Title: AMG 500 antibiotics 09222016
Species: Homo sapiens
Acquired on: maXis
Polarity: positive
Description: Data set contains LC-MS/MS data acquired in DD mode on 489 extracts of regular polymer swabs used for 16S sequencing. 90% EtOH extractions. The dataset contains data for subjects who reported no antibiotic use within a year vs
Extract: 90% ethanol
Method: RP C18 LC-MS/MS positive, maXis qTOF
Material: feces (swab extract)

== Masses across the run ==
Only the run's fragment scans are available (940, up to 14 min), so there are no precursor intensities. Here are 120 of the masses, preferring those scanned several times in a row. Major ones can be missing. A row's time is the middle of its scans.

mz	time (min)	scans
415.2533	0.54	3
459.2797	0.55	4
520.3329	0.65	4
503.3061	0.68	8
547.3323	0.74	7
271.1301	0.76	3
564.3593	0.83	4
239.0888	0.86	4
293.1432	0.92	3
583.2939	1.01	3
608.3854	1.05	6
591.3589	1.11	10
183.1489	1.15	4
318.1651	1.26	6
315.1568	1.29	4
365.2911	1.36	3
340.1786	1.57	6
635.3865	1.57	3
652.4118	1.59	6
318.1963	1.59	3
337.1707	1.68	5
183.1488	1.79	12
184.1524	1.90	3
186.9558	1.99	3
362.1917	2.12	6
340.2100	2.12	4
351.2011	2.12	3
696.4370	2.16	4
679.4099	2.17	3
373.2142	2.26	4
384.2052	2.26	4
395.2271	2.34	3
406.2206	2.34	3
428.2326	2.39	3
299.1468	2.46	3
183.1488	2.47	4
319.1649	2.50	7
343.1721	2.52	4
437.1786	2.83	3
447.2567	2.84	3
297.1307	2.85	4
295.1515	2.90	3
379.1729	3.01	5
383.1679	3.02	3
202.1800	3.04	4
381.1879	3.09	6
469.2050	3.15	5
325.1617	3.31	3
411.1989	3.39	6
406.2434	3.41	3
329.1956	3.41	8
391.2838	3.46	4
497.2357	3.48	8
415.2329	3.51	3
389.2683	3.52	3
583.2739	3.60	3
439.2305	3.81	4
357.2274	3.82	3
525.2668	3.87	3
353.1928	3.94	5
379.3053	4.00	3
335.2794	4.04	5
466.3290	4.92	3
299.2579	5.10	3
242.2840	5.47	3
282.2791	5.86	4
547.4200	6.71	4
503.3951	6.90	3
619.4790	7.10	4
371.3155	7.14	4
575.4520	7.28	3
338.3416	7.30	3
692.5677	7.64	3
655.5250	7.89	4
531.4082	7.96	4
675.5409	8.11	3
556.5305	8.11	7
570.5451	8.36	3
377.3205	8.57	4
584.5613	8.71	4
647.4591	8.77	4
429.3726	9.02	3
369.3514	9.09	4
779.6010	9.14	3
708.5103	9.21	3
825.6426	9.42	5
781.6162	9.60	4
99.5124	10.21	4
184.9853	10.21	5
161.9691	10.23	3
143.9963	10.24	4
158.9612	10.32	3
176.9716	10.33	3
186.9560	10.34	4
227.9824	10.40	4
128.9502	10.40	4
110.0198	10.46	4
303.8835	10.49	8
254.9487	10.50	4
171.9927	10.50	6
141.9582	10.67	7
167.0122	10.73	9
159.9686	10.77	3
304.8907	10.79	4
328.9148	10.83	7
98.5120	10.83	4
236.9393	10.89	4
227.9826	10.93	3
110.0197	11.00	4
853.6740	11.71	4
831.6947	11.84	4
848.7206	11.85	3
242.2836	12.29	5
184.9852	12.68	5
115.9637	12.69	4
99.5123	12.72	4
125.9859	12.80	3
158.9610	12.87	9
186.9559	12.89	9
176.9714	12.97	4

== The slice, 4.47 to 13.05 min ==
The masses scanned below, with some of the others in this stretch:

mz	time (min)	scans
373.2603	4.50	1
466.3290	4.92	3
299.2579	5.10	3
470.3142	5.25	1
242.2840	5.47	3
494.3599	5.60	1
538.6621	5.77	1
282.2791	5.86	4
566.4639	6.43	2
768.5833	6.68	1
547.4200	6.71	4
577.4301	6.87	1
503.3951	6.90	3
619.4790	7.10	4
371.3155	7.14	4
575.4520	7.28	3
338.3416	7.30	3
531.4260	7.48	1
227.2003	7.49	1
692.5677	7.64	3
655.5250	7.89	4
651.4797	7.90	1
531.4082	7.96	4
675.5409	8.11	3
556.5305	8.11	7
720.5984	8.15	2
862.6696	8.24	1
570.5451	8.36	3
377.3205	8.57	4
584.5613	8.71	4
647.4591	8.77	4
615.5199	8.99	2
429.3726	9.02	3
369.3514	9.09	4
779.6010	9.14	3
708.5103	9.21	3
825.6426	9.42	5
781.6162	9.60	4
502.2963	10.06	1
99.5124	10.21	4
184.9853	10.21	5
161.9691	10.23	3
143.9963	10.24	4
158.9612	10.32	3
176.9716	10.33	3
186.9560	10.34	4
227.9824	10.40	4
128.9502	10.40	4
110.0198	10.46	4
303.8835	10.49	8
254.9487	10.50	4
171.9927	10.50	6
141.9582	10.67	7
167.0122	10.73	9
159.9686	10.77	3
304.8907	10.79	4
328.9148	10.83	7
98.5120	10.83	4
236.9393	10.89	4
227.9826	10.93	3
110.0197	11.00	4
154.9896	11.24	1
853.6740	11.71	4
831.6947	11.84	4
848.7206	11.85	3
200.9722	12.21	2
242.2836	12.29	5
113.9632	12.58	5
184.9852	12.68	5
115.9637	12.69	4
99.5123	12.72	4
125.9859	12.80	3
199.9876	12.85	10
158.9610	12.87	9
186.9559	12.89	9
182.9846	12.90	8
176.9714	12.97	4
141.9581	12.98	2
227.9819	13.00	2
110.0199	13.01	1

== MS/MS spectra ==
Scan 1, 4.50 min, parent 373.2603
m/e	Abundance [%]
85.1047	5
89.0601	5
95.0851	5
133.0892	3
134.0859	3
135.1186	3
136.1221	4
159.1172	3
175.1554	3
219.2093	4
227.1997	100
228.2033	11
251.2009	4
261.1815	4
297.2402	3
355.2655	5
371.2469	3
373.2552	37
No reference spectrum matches. Candidate ion formulas, none certain: C20H37O6+, score 0.16.

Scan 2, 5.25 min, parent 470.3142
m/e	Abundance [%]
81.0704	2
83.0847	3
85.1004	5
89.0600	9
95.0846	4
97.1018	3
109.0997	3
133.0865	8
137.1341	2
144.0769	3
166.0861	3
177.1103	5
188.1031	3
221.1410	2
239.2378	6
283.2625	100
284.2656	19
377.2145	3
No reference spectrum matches. No formula scored well.

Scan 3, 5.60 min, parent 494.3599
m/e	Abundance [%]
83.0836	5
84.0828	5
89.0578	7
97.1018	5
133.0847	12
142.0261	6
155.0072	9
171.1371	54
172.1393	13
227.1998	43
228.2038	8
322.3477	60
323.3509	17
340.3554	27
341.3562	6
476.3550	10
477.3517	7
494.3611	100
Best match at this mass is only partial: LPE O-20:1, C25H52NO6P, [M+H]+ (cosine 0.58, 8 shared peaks). No formula scored well.

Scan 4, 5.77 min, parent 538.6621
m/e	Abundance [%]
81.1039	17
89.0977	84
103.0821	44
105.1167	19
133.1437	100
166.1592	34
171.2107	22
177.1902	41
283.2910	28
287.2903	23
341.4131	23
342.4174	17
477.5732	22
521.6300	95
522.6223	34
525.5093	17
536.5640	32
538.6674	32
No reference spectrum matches. No formula scored well.

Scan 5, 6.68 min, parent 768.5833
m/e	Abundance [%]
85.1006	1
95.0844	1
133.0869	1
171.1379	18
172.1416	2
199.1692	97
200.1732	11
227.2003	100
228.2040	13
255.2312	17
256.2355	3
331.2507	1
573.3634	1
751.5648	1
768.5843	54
Likely CCCCCCCCCCCC(=O)OCCOCCOCCOCCOCCOCCOCCOCCOCCOC(=O)CCCCCCCCC or a close isomer (C40H78O12, [M+NH4]+). Estimated probability 0.79. Class: Glycerolipids.
Annotated peaks:
  171.1379 C10H19O2+
  199.1692 C12H23O2+
  227.2003 C14H27O2+
  255.2312 C16H31O2+
  768.5843 C40H82NO12+ (precursor)

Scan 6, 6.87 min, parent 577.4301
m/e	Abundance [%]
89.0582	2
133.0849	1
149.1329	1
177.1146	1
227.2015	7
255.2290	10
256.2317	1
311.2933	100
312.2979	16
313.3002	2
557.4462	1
Tentative composition C31H61O9+. Estimated probability 0.83.
Annotated peaks:
  311.2933 C20H39O2+

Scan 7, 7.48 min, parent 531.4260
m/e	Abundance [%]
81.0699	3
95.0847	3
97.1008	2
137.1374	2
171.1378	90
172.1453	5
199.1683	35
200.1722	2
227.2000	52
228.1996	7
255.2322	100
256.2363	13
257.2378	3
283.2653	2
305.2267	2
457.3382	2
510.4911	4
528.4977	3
Tentative composition C30H59O7+. Estimated probability 0.59.
Annotated peaks:
  171.1378 C10H19O2+
  199.1683 C12H23O2+
  227.2000 C14H27O2+
  255.2322 C16H31O2+
Possible structures for C30H58O7 [M+H]+ (probability):
  48% CCCCCCCCCCCC(=O)OCCOCCOCCOCCOC(=O)CCCCCCCCC
  52% none of these

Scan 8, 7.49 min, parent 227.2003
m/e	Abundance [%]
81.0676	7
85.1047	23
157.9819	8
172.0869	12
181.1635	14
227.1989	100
Tentative composition C14H27O2+.

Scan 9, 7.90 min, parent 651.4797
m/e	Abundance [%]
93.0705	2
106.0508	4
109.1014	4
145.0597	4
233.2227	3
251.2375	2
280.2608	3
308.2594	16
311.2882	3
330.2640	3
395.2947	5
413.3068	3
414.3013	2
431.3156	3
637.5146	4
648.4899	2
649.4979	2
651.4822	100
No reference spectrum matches. No formula scored well.

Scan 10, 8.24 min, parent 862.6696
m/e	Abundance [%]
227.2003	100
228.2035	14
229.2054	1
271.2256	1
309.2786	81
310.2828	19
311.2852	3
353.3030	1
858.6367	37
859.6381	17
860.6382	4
Tentative composition C58H88NO4+. Another ion of the same compound would help confirm this. Estimated probability 0.75.
Annotated peaks:
  227.2003 C14H27O2+
  309.2786 C20H37O2+

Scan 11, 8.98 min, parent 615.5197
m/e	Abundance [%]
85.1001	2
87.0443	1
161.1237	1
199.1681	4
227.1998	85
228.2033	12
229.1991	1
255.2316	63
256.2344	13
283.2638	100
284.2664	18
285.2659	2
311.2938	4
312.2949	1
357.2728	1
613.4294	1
Tentative composition C36H71O7+. Estimated probability 0.60.
Annotated peaks:
  227.1998 C14H27O2+
  255.2316 C16H31O2+
  283.2638 C18H35O2+
  311.2938 C20H39O2+
Possible structures for C36H70O7 [M+H]+ (probability):
  43% CCCCCCCCCCCCCCCC(=O)OCCOCCOCCOCCOC(=O)CCCCCCCCCCC
  57% none of these

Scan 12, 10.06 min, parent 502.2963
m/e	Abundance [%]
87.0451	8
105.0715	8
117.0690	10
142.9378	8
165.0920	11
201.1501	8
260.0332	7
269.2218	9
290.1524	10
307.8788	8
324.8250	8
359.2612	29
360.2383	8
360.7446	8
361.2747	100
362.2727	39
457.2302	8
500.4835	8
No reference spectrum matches. No formula scored well. Losses from the precursor: C2H8NO4P to 361.2747.

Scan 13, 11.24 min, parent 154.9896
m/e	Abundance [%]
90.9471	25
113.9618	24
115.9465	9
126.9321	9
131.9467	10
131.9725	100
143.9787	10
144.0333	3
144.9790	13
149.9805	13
Likely inorganic or metal-containing ion. Estimated probability 0.80.

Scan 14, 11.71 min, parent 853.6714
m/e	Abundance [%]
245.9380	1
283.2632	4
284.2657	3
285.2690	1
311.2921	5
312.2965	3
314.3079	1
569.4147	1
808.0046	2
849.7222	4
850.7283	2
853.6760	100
Tentative composition C48H94NaO10+. Another ion of the same compound would help confirm this.

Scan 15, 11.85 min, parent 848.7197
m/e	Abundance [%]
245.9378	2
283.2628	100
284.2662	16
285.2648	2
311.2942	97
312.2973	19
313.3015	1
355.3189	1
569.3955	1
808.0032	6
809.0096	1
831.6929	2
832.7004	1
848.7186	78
[M+NH4]+ of C48H94O10; a weak lead is CCCCCCCCCCCCCCCCCC(=O)OCCOCCOCCOCCOCCOCCOCCOC(=O)CCCCCCCCCCCCCCC or something close to it. Estimated probability 0.53.
Annotated peaks:
  283.2628 C18H35O2+
  311.2942 C20H39O2+
  848.7186 C48H98NO10+ (precursor)
Possible structures for C48H94O10 [M+NH4]+ (probability):
  44% CCCCCCCCCCCCCCCCCC(=O)OCCOCCOCCOCCOCCOCCOCCOC(=O)CCCCCCCCCCCCCCC
  56% none of these

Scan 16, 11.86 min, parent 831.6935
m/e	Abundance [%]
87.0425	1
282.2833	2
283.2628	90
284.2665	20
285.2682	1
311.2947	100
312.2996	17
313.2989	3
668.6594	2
Appears at about the same time as scan 15, and together they fit one molecule, C48H94O10, as [M+NH4]+ there and [M+H]+ here. The ion is then C48H95O10+.
Annotated peaks:
  283.2628 C18H35O2+
  311.2947 C20H39O2+

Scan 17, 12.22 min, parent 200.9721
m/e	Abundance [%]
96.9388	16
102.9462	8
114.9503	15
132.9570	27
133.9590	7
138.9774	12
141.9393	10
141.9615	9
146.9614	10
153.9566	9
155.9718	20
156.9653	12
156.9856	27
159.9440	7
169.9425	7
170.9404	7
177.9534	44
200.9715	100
Likely inorganic or metal-containing ion. Estimated probability 0.80.

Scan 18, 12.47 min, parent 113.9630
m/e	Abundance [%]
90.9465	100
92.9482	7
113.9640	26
Reads as iron adduct ion (FeC2H4NO+). A better scan would help confirm this. Estimated probability 0.94.

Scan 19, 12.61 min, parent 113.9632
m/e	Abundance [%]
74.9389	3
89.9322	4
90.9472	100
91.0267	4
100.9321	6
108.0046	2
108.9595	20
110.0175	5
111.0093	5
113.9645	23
Reads as iron adduct ion (FeC2H4NO+). A better scan would help confirm this. Estimated probability 0.94.

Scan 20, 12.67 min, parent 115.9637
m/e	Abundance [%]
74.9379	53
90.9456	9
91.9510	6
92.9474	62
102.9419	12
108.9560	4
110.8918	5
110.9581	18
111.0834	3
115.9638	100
Likely inorganic or metal-containing ion. Estimated probability 0.80.

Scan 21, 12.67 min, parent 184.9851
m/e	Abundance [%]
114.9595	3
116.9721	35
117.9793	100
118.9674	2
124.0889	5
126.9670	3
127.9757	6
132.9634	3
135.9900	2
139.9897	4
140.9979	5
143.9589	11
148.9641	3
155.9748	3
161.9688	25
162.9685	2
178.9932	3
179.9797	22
Likely inorganic or metal-containing ion. Estimated probability 0.80.

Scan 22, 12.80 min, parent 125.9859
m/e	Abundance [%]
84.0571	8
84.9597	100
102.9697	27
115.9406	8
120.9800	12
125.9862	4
Reads as calcium adduct ion (CaC3H4NO2+). Estimated probability 0.89.

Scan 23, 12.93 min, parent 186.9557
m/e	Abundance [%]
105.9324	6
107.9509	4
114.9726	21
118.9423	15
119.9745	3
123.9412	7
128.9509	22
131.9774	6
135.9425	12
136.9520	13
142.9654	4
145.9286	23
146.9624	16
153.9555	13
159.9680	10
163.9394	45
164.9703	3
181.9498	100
Likely inorganic or metal-containing ion. Estimated probability 0.80.

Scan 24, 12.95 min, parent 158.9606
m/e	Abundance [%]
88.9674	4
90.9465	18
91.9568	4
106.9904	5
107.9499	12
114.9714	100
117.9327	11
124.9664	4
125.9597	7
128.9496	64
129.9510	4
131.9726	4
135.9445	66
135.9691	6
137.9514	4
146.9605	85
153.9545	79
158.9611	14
Likely inorganic or metal-containing ion. Estimated probability 0.80.

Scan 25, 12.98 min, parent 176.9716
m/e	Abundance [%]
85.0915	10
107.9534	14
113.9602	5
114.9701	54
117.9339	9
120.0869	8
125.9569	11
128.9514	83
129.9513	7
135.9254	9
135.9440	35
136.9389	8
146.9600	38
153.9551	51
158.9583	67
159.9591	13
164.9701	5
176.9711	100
Likely inorganic or metal-containing ion. Estimated probability 0.80.

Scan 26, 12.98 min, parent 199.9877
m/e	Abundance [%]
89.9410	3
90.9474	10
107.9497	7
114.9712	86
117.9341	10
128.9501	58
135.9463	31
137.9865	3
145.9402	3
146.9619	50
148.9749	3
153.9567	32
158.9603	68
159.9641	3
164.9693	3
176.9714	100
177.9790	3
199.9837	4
Likely inorganic or metal-containing ion. Estimated probability 0.80.

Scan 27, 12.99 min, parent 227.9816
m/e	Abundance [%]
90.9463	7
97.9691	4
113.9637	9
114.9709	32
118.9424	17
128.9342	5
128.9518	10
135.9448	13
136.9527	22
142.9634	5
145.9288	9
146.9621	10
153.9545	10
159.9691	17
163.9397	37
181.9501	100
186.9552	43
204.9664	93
Likely inorganic or metal-containing ion. Estimated probability 0.80.

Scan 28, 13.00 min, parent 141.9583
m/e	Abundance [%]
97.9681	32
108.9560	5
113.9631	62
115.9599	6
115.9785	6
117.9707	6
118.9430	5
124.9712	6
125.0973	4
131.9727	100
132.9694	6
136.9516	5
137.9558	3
Likely inorganic or metal-containing ion. Estimated probability 0.80.

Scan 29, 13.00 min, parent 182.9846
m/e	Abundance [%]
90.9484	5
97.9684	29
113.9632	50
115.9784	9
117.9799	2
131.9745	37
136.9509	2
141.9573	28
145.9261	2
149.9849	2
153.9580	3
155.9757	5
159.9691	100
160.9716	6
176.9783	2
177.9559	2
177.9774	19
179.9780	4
Likely inorganic or metal-containing ion. Estimated probability 0.80.

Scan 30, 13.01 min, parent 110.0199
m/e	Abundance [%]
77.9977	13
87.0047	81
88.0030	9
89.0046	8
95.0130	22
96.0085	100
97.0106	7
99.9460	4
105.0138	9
Likely inorganic or metal-containing ion. A better scan would help confirm this. Estimated probability 0.90.

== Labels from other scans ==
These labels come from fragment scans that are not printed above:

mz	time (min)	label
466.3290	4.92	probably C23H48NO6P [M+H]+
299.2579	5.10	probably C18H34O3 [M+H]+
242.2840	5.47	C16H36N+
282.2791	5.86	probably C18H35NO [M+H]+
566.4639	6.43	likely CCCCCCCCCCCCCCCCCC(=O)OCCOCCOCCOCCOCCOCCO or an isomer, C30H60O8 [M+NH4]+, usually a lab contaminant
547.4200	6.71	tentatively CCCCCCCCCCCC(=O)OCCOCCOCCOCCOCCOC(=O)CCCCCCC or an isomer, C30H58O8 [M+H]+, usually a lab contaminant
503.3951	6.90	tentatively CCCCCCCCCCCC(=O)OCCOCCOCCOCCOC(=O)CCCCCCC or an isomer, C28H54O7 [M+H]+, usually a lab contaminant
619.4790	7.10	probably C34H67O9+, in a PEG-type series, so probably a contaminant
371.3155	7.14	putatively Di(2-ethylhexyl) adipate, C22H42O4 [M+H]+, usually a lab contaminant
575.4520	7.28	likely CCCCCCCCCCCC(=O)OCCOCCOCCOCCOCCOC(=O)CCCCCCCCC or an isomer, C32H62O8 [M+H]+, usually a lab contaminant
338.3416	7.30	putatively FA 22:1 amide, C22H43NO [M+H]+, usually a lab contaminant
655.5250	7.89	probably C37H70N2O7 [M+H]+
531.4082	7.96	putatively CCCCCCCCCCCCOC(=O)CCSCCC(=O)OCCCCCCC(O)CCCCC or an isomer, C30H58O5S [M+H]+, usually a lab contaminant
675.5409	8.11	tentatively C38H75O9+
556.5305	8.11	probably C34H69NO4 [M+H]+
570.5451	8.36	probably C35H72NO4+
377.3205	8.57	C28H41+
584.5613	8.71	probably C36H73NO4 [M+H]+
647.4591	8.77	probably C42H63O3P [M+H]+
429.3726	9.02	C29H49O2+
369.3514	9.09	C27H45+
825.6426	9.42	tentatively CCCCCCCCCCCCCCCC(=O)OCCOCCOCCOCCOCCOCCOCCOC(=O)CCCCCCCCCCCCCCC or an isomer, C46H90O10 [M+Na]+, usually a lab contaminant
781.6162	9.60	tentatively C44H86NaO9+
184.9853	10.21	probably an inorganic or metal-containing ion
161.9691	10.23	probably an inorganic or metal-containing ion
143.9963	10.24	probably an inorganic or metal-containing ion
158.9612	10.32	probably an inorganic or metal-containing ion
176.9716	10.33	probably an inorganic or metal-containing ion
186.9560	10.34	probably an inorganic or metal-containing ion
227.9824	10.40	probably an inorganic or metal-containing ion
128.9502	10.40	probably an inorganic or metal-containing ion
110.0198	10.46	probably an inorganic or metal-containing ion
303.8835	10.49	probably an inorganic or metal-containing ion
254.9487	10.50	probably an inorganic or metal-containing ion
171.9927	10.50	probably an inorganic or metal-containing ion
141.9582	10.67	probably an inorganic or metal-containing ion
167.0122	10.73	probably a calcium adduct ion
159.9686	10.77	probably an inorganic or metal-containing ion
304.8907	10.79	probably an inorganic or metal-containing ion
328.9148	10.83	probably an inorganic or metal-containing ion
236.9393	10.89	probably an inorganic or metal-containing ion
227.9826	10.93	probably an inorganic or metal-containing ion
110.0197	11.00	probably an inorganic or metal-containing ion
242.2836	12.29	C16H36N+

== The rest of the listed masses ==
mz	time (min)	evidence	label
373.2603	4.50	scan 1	unknown
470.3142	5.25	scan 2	unknown
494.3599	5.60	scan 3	unknown
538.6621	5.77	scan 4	unknown
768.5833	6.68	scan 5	likely CCCCCCCCCCCC(=O)OCCOCCOCCOCCOCCOCCOCCOCCOCCOC(=O)CCCCCCCCC or an isomer, C40H78O12 [M+NH4]+, usually a lab contaminant
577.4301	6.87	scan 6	tentatively C31H61O9+
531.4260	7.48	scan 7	tentatively C30H59O7+, in a PEG-type series, so probably a contaminant
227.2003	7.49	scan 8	tentatively C14H27O2+
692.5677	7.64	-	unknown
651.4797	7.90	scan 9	unknown
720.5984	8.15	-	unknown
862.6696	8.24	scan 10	tentatively C58H88NO4+
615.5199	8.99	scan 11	tentatively C36H71O7+
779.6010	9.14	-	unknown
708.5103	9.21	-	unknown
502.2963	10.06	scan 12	unknown
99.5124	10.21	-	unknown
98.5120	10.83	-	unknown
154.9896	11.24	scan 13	probably an inorganic or metal-containing ion
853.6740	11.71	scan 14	tentatively C48H94NaO10+
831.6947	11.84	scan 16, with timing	probably [M+H]+ of the molecule that gives 848.7206 (C48H94O10), usually a lab contaminant
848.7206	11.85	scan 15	tentatively CCCCCCCCCCCCCCCCCC(=O)OCCOCCOCCOCCOCCOCCOCCOC(=O)CCCCCCCCCCCCCCC or an isomer, C48H94O10 [M+NH4]+, usually a lab contaminant
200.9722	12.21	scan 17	probably an inorganic or metal-containing ion
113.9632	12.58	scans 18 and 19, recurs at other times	probably an iron adduct ion (perhaps background, or a peak's tail)
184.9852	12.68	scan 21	probably an inorganic or metal-containing ion
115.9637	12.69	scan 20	probably an inorganic or metal-containing ion
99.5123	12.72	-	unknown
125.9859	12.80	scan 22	probably a calcium adduct ion
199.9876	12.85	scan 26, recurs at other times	probably an inorganic or metal-containing ion (perhaps background, or a peak's tail)
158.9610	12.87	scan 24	probably an inorganic or metal-containing ion
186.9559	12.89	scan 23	probably an inorganic or metal-containing ion
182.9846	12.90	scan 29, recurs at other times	probably an inorganic or metal-containing ion (perhaps background, or a peak's tail)
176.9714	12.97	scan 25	probably an inorganic or metal-containing ion
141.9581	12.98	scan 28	probably an inorganic or metal-containing ion
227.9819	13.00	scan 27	probably an inorganic or metal-containing ion
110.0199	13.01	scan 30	probably an inorganic or metal-containing ion

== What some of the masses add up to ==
- At 11.85 min, 2 masses probably come from one molecule, tentatively CCCCCCCCCCCCCCCCCC(=O)OCCOCCOCCOCCOCCOCCOCCOC(=O)CCCCCCCCCCCCCCC or an isomer (C48H94O10), usually a lab contaminant: 848.7206 [M+NH4]+ and 831.6947 [M+H]+.